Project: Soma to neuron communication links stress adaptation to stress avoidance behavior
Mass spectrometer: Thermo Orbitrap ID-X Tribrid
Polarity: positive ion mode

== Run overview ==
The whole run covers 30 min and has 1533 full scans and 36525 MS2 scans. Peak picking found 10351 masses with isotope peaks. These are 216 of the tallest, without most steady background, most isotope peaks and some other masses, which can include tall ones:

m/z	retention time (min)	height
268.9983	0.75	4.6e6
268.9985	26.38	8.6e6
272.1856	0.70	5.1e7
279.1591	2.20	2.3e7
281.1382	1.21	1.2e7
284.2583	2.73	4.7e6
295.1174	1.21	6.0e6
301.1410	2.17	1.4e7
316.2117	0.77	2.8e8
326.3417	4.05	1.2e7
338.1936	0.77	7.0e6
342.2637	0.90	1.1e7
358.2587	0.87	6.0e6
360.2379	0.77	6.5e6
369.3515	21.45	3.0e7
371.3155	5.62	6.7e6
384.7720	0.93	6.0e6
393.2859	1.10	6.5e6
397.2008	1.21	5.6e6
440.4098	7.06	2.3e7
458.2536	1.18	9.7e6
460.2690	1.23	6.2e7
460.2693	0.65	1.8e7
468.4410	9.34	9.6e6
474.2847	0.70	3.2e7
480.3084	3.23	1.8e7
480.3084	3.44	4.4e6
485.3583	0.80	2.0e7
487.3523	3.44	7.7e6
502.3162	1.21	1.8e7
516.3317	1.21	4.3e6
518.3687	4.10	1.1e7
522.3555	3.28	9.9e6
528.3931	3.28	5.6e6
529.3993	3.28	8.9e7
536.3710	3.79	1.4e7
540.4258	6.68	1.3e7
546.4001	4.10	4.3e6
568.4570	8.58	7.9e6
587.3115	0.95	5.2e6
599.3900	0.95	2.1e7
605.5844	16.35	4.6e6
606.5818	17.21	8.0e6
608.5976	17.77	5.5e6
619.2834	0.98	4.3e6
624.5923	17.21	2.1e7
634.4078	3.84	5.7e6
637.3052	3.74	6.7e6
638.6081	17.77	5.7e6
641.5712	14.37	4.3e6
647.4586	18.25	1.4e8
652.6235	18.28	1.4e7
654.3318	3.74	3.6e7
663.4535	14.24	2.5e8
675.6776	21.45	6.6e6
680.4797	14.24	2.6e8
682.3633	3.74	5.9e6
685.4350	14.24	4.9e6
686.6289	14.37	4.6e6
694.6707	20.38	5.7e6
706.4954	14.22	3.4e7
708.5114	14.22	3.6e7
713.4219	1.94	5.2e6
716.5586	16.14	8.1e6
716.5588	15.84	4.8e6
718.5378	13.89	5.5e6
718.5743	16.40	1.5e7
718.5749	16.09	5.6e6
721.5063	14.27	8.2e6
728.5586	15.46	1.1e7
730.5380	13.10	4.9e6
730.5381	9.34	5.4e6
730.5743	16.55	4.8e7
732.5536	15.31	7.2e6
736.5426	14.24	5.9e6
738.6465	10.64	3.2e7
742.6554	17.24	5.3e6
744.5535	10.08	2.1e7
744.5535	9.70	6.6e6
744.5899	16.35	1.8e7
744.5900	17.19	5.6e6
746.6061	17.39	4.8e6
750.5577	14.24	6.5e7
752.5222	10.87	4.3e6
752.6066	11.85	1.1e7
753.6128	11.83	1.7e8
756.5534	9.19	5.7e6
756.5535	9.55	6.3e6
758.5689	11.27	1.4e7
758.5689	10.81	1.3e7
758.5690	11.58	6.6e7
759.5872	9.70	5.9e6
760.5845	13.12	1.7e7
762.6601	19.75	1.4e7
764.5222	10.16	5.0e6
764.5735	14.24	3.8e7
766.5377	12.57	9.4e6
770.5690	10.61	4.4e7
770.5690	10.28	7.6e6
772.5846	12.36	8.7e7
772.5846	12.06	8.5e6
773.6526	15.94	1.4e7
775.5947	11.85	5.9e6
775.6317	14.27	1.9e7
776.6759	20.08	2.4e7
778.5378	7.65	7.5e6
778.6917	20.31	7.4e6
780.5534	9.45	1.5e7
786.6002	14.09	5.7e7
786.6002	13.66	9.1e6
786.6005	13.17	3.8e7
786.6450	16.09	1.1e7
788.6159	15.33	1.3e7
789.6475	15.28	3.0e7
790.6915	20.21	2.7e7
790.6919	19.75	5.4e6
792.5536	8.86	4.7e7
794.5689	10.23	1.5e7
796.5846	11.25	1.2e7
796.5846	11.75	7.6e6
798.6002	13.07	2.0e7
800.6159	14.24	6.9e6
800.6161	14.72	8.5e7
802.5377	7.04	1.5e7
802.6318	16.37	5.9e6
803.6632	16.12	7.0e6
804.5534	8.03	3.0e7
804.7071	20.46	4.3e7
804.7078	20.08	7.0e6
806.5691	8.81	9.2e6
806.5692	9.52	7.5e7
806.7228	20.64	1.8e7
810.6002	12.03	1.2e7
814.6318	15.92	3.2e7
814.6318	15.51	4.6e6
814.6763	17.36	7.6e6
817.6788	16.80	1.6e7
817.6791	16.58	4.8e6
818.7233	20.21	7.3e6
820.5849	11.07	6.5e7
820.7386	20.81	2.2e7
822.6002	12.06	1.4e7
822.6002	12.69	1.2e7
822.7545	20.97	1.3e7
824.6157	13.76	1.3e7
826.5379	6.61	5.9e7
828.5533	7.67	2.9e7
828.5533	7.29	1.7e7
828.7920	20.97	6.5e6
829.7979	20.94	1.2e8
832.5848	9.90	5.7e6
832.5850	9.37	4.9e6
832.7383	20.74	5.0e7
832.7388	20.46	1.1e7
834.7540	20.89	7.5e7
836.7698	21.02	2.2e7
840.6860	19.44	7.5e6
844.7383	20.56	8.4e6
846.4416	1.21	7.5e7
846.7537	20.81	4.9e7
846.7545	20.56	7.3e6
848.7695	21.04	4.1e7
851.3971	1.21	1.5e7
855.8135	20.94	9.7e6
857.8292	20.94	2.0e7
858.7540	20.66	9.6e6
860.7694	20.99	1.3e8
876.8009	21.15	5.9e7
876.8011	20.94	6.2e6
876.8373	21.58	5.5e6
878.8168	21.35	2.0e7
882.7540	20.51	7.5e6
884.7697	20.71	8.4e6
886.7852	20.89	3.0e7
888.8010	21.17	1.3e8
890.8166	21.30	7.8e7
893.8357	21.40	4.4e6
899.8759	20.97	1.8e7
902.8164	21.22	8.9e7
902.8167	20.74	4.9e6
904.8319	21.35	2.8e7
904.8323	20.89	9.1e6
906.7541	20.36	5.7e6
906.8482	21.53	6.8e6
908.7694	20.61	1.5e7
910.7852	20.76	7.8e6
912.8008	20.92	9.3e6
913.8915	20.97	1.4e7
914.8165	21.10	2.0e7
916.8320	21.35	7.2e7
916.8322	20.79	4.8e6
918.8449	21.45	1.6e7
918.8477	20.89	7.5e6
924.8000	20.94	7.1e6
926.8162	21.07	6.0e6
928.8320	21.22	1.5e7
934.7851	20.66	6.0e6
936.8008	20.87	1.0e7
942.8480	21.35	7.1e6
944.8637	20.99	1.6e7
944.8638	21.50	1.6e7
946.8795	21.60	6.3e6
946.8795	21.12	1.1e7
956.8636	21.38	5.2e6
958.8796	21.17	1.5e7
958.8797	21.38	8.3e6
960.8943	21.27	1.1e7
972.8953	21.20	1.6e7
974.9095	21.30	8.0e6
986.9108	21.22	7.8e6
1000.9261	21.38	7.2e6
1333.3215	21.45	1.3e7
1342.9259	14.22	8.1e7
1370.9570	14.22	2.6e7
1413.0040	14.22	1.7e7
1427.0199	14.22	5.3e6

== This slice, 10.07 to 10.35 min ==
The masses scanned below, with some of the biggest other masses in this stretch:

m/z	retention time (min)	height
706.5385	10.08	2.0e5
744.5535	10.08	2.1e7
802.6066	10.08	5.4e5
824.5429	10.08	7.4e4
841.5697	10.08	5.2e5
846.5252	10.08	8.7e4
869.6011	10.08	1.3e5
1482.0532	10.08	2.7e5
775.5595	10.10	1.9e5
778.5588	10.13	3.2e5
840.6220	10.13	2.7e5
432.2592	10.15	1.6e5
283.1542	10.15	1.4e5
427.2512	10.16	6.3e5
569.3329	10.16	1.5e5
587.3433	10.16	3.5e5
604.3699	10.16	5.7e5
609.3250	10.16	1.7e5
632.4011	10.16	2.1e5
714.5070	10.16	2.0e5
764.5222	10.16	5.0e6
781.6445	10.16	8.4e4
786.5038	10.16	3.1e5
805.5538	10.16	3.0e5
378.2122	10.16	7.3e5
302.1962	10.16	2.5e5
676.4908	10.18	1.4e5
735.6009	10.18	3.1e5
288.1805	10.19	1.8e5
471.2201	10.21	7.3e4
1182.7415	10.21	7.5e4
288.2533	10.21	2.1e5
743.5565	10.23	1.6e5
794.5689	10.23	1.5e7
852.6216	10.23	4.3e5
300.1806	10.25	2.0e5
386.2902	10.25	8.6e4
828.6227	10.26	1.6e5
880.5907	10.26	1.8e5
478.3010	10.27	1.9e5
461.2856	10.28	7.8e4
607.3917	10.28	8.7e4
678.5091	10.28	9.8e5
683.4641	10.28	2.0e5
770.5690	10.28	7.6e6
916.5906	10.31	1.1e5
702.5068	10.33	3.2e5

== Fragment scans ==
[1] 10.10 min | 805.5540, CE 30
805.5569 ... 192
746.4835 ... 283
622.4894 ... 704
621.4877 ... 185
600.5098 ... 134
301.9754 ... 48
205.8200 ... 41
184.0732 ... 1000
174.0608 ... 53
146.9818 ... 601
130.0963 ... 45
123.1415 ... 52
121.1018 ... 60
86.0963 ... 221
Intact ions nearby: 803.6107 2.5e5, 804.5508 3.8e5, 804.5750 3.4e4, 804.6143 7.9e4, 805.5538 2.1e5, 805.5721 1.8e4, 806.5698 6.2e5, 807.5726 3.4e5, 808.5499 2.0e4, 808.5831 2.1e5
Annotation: Composition C44H80NNaO8P+; not identified further. The selected precursor is its M+1 isotope peak. (p = 0.97)

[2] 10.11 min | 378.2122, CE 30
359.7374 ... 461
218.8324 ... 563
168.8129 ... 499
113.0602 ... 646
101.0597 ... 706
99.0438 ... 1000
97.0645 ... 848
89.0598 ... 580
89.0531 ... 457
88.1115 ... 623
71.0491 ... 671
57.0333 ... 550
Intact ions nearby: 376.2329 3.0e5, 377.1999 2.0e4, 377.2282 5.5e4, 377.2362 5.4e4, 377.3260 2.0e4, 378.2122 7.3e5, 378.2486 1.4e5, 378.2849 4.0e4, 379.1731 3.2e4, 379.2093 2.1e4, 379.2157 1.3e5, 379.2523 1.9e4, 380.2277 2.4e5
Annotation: Tentative composition C17H32NO8+. (p = 0.68).
Peak formulas, by exact mass: 113.0602 C6H9O2+ | 101.0597 C5H9O2+ | 99.0438 C5H7O2+ | 97.0645 C6H9O+ | 89.0598 C4H9O2+ | 88.1115 C5H14N+ | 71.0491 C4H7O+ | 57.0333 C3H5O+

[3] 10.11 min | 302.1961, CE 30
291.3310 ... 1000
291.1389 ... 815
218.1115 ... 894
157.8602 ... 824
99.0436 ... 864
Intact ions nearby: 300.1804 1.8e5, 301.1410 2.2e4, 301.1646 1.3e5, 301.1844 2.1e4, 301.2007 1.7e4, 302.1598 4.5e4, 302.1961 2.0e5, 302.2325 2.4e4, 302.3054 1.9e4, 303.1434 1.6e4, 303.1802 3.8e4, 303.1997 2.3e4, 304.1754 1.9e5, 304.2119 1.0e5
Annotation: Tentative composition C15H28NO5+. A better scan would help confirm this. Much of the strong signal is not assigned to this ion.

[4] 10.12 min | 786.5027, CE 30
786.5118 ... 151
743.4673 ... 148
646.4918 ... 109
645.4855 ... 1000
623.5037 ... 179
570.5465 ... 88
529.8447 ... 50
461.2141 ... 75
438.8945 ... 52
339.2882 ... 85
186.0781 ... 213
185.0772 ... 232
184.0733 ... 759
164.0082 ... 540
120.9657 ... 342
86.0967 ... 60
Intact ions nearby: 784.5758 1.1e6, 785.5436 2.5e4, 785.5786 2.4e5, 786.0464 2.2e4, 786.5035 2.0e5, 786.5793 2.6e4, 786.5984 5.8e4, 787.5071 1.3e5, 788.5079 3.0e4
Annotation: Composition C43H74NNaO8P+; not identified further. (p = 0.98).
Peak formulas, by exact mass: 786.5118 precursor | 623.5037 C41H67O4+ (loss of C2H7NNaO4P) | 339.2882 C21H39O3+ | 164.0082 C2H8NNaO4P+ | 86.0967 C5H12N+

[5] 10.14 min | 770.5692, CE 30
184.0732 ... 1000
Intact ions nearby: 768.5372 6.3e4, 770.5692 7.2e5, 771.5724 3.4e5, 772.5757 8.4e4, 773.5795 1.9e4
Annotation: C43H81NO8P+; most likely C43H80NO8P as [M+H]+. No structure assigned. (p = 0.98). Class: Glycerophospholipids.
Peak formulas, by exact mass: 184.0732 C5H15NO4P+

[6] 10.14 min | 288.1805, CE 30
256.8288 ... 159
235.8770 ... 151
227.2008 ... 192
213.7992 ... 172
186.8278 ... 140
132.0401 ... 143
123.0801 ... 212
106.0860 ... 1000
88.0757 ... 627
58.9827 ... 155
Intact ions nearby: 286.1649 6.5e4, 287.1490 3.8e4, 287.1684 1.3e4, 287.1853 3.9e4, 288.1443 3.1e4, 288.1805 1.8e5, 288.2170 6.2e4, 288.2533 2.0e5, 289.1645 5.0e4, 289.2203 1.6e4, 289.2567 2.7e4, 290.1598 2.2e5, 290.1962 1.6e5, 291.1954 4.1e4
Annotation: Composition C14H26NO5+; not identified further. A better scan would help confirm this. (p = 0.96) The spectrum may be mixed.
Peak formulas, by exact mass: 123.0801 C8H11O+ (loss of C6H15NO4) | 106.0860 C4H12NO2+ (loss of C10H14O3) | 88.0757 C4H10NO+

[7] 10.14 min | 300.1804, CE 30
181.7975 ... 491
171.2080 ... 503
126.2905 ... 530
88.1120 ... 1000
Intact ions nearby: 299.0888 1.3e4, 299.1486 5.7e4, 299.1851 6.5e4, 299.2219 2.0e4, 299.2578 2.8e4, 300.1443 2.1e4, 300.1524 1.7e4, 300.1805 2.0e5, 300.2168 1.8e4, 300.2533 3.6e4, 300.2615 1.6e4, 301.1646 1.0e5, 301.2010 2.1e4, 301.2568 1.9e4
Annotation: Tentative composition C15H26NO5+. Much of the strong signal is not assigned to this ion.

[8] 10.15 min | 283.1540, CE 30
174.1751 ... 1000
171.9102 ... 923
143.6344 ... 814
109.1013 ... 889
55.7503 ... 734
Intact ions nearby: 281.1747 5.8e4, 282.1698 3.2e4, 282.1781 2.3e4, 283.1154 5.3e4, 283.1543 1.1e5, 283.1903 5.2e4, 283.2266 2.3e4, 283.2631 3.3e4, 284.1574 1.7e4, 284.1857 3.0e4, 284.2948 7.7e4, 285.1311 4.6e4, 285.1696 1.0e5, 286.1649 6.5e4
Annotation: Tentative composition C15H23O5+. This ion alone may not settle the call. Much of the strong signal is not assigned to this ion. The spectrum may be mixed.

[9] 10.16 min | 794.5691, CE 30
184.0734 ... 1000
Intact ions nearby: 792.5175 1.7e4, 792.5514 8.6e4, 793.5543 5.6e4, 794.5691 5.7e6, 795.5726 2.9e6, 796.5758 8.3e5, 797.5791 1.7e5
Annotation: C45H81NO8P+; most likely C45H80NO8P as [M+H]+. No structure assigned. (p = 1.00).
Peak formulas, by exact mass: 184.0734 C5H15NO4P+

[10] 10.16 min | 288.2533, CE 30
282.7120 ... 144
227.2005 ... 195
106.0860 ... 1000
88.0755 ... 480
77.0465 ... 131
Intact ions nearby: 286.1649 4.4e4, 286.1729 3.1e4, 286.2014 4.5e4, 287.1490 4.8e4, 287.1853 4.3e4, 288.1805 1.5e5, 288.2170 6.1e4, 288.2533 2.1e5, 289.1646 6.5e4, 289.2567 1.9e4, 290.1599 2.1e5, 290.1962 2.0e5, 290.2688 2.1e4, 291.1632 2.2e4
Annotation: [M+H]+ of C16H33NO3: Lauryl diethanolamide, CCCCCCCCCCCC(=O)N(CCO)CCO, or an isomer much like it. (p = 0.98).
Structure candidates for C16H33NO3 [M+H]+, most likely first: Lauryl diethanolamide, CCCCCCCCCCCC(=O)N(CCO)CCO, p=0.16 | other, p=0.84
Peak formulas, by exact mass: 227.2005 C14H27O2+ (loss of C2H7NO) | 106.0860 C4H12NO2+ (loss of C12H22O) | 88.0755 C4H10NO+

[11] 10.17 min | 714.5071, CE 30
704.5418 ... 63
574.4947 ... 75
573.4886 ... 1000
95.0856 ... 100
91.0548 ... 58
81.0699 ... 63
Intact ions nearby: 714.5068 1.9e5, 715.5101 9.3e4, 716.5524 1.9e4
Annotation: Level 3: PE 34:3 | C39H72NO8P | [M+H]+. Sum composition; the individual chains are not resolved.
Peak formulas, by exact mass: 573.4886 C37H65O4+ (loss of C2H8NO4P) | 95.0856 C7H11+ | 91.0548 C7H7+ | 81.0699 C6H9+

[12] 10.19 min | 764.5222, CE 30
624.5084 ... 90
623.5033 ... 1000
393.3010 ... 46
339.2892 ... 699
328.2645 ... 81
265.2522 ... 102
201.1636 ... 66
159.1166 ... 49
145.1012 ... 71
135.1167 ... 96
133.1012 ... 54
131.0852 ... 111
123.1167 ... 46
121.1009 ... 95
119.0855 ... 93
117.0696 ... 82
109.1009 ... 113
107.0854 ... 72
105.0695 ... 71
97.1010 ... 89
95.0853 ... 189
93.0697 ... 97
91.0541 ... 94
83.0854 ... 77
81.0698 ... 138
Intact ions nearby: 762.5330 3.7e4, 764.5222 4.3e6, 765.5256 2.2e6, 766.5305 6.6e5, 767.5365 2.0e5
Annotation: Level 3: PE 38:6 | C43H74NO8P | [M+H]+.
Peak formulas, by exact mass: 623.5033 C41H67O4+ (loss of C2H8NO4P) | 339.2892 C21H39O3+ | 265.2522 C18H33O+ | 201.1636 C15H21+ | 159.1166 C12H15+ | 145.1012 C11H13+ | 135.1167 C10H15+ | 133.1012 C10H13+ | 131.0852 C10H11+ | 123.1167 C9H15+ | 121.1009 C9H13+ | 119.0855 C9H11+ | 117.0696 C9H9+ | 109.1009 C8H13+ | 107.0854 C8H11+ | 105.0695 C8H9+ | 97.1010 C7H13+ | 95.0853 C7H11+ | 93.0697 C7H9+ | 91.0541 C7H7+ | 83.0854 C6H11+ | 81.0698 C6H9+

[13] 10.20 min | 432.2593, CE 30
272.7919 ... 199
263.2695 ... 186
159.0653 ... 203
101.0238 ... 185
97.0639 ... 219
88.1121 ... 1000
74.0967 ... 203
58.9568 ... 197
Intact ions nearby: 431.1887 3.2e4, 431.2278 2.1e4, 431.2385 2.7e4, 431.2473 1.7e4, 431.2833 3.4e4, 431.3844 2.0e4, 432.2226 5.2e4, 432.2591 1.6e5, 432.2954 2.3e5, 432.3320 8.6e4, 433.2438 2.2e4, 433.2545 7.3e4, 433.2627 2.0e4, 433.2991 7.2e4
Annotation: By mass alone: 159.0653 C7H11O4+, 88.1121 C5H14N+, 74.0967 C4H12N+. The spectrum may be mixed.

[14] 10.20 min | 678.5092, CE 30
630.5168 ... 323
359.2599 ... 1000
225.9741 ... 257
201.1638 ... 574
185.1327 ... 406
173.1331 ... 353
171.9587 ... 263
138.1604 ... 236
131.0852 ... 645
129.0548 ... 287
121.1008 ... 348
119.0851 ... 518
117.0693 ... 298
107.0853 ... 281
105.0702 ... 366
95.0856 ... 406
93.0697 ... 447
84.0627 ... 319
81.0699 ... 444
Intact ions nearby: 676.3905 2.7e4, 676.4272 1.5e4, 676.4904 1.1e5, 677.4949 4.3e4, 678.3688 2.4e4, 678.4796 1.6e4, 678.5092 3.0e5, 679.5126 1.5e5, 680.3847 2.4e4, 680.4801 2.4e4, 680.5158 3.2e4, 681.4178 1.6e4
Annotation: Composition C43H68NO5+; not identified further. (p = 0.98). Class: Glycerolipids.
Peak formulas, by exact mass: 359.2599 C26H33N+• | 201.1638 C15H21+ | 185.1327 C14H17+ | 173.1331 C13H17+ | 131.0852 C10H11+ | 129.0548 C6H9O3+ | 121.1008 C9H13+ | 119.0851 C9H11+ | 117.0693 C9H9+ | 107.0853 C8H11+ | 105.0702 C8H9+ | 95.0856 C7H11+ | 93.0697 C7H9+ | 81.0699 C6H9+

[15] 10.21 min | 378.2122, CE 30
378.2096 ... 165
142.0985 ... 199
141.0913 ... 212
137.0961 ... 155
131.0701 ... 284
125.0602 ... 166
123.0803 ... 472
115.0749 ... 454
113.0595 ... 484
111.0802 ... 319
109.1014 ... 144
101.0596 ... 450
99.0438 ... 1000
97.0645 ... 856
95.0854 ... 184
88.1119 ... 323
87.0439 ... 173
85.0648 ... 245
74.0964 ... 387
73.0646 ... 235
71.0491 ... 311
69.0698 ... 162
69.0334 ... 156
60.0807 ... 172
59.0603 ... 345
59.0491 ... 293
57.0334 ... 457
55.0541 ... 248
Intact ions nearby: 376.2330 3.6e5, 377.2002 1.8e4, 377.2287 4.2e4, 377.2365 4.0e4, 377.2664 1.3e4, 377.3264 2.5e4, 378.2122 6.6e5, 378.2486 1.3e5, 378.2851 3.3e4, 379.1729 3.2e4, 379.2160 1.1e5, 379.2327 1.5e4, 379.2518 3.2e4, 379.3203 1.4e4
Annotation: Composition C17H32NO8+; not identified further. (p = 0.91).
Peak formulas, by exact mass: 378.2096 precursor | 141.0913 C8H13O2+ | 137.0961 C9H13O+ | 131.0701 C6H11O3+ | 125.0602 C7H9O2+ | 123.0803 C8H11O+ | 115.0749 C6H11O2+ | 113.0595 C6H9O2+ | 111.0802 C7H11O+ | 109.1014 C8H13+ | 101.0596 C5H9O2+ | 99.0438 C5H7O2+ | 97.0645 C6H9O+ | 95.0854 C7H11+ | 87.0439 C4H7O2+ | 85.0648 C5H9O+ | 73.0646 C4H9O+ | 71.0491 C4H7O+ | 69.0698 C5H9+ | 69.0334 C4H5O+ | 59.0491 C3H7O+ | 57.0334 C3H5O+ | 55.0541 C4H7+

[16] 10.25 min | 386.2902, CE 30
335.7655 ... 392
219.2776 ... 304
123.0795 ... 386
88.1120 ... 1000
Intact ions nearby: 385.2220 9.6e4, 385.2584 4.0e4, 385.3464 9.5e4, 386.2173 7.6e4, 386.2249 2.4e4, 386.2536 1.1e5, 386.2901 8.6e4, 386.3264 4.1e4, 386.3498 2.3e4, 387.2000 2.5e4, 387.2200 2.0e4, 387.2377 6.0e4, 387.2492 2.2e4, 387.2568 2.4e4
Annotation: Tentative composition C21H40NO5+. (p = 0.86) The spectrum may be mixed.
Peak formulas, by exact mass: 123.0795 C8H11O+ | 88.1120 C5H14N+

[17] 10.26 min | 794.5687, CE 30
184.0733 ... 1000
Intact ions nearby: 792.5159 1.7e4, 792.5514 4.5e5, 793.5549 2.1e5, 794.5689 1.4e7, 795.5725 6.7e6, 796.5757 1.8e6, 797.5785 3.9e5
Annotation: C45H81NO8P+; most likely C45H80NO8P as [M+H]+. No structure assigned. (p = 1.00).
Peak formulas, by exact mass: 184.0733 C5H15NO4P+

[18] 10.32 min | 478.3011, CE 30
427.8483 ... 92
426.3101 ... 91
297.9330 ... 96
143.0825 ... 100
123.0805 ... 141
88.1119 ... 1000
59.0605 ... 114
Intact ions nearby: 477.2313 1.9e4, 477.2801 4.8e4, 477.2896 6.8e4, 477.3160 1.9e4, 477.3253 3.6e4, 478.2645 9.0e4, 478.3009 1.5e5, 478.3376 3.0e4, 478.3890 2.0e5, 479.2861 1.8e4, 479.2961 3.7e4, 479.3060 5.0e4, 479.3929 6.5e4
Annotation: By mass alone: 123.0805 C8H11O+, 88.1119 C5H14N+, 59.0605 C2H7N2+. The spectrum may be mixed.

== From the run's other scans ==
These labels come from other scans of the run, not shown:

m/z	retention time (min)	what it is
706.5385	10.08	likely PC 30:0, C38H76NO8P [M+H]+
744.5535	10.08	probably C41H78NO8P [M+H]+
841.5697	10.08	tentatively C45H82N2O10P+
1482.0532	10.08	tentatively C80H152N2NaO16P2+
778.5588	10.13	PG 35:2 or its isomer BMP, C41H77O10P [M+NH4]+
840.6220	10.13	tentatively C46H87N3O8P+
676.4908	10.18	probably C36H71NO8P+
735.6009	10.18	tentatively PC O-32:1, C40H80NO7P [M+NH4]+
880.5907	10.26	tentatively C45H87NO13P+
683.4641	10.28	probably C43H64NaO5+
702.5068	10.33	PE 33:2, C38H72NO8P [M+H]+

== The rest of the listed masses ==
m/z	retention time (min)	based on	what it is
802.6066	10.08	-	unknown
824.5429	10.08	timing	probably [M+H]+ of the molecule that gives 841.5697 (tentatively C45H78NO10P)
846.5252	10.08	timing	probably [M+Na]+ of the molecule that gives 841.5697 (tentatively C45H78NO10P)
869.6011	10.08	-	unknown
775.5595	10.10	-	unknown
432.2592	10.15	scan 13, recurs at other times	unknown (perhaps background, or a peak's tail)
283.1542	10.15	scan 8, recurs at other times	tentatively C15H23O5+ (the spectrum may be mixed) (perhaps background, or a peak's tail)
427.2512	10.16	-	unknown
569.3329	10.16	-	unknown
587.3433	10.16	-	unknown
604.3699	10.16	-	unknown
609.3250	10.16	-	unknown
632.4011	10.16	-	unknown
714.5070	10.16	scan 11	PE 34:3, C39H72NO8P [M+H]+
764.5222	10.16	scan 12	PE 38:6, C43H74NO8P [M+H]+
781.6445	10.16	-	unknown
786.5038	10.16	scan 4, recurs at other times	C43H74NNaO8P+ (perhaps background, or a peak's tail)
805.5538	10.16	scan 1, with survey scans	probably an isotope peak of 804.5511
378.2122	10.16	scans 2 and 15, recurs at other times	tentatively C17H32NO8+ (perhaps background, or a peak's tail)
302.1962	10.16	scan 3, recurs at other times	tentatively C15H28NO5+ (the spectrum may be mixed) (perhaps background, or a peak's tail)
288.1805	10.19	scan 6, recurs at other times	probably C14H26NO5+ (the spectrum may be mixed) (perhaps background, or a peak's tail)
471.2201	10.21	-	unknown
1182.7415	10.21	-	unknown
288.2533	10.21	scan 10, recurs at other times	Lauryl diethanolamide or an isomer, C16H33NO3 [M+H]+, usually a lab contaminant (perhaps background, or a peak's tail)
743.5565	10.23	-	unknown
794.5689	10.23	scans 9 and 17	probably C45H80NO8P [M+H]+
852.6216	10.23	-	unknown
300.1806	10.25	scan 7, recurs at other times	tentatively C15H26NO5+ (the spectrum may be mixed) (perhaps background, or a peak's tail)
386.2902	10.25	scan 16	tentatively C21H40NO5+ (the spectrum may be mixed)
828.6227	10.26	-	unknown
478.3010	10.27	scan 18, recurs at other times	unknown (perhaps background, or a peak's tail)
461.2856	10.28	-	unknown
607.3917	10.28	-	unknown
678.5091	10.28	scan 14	C43H68NO5+
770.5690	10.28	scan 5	probably C43H80NO8P [M+H]+
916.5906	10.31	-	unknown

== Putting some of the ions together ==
- At 10.08 min, 3 masses probably come from one molecule, C45H78NO10P: 841.5697 [M+NH4]+, 824.5429 [M+H]+ and 846.5252 [M+Na]+.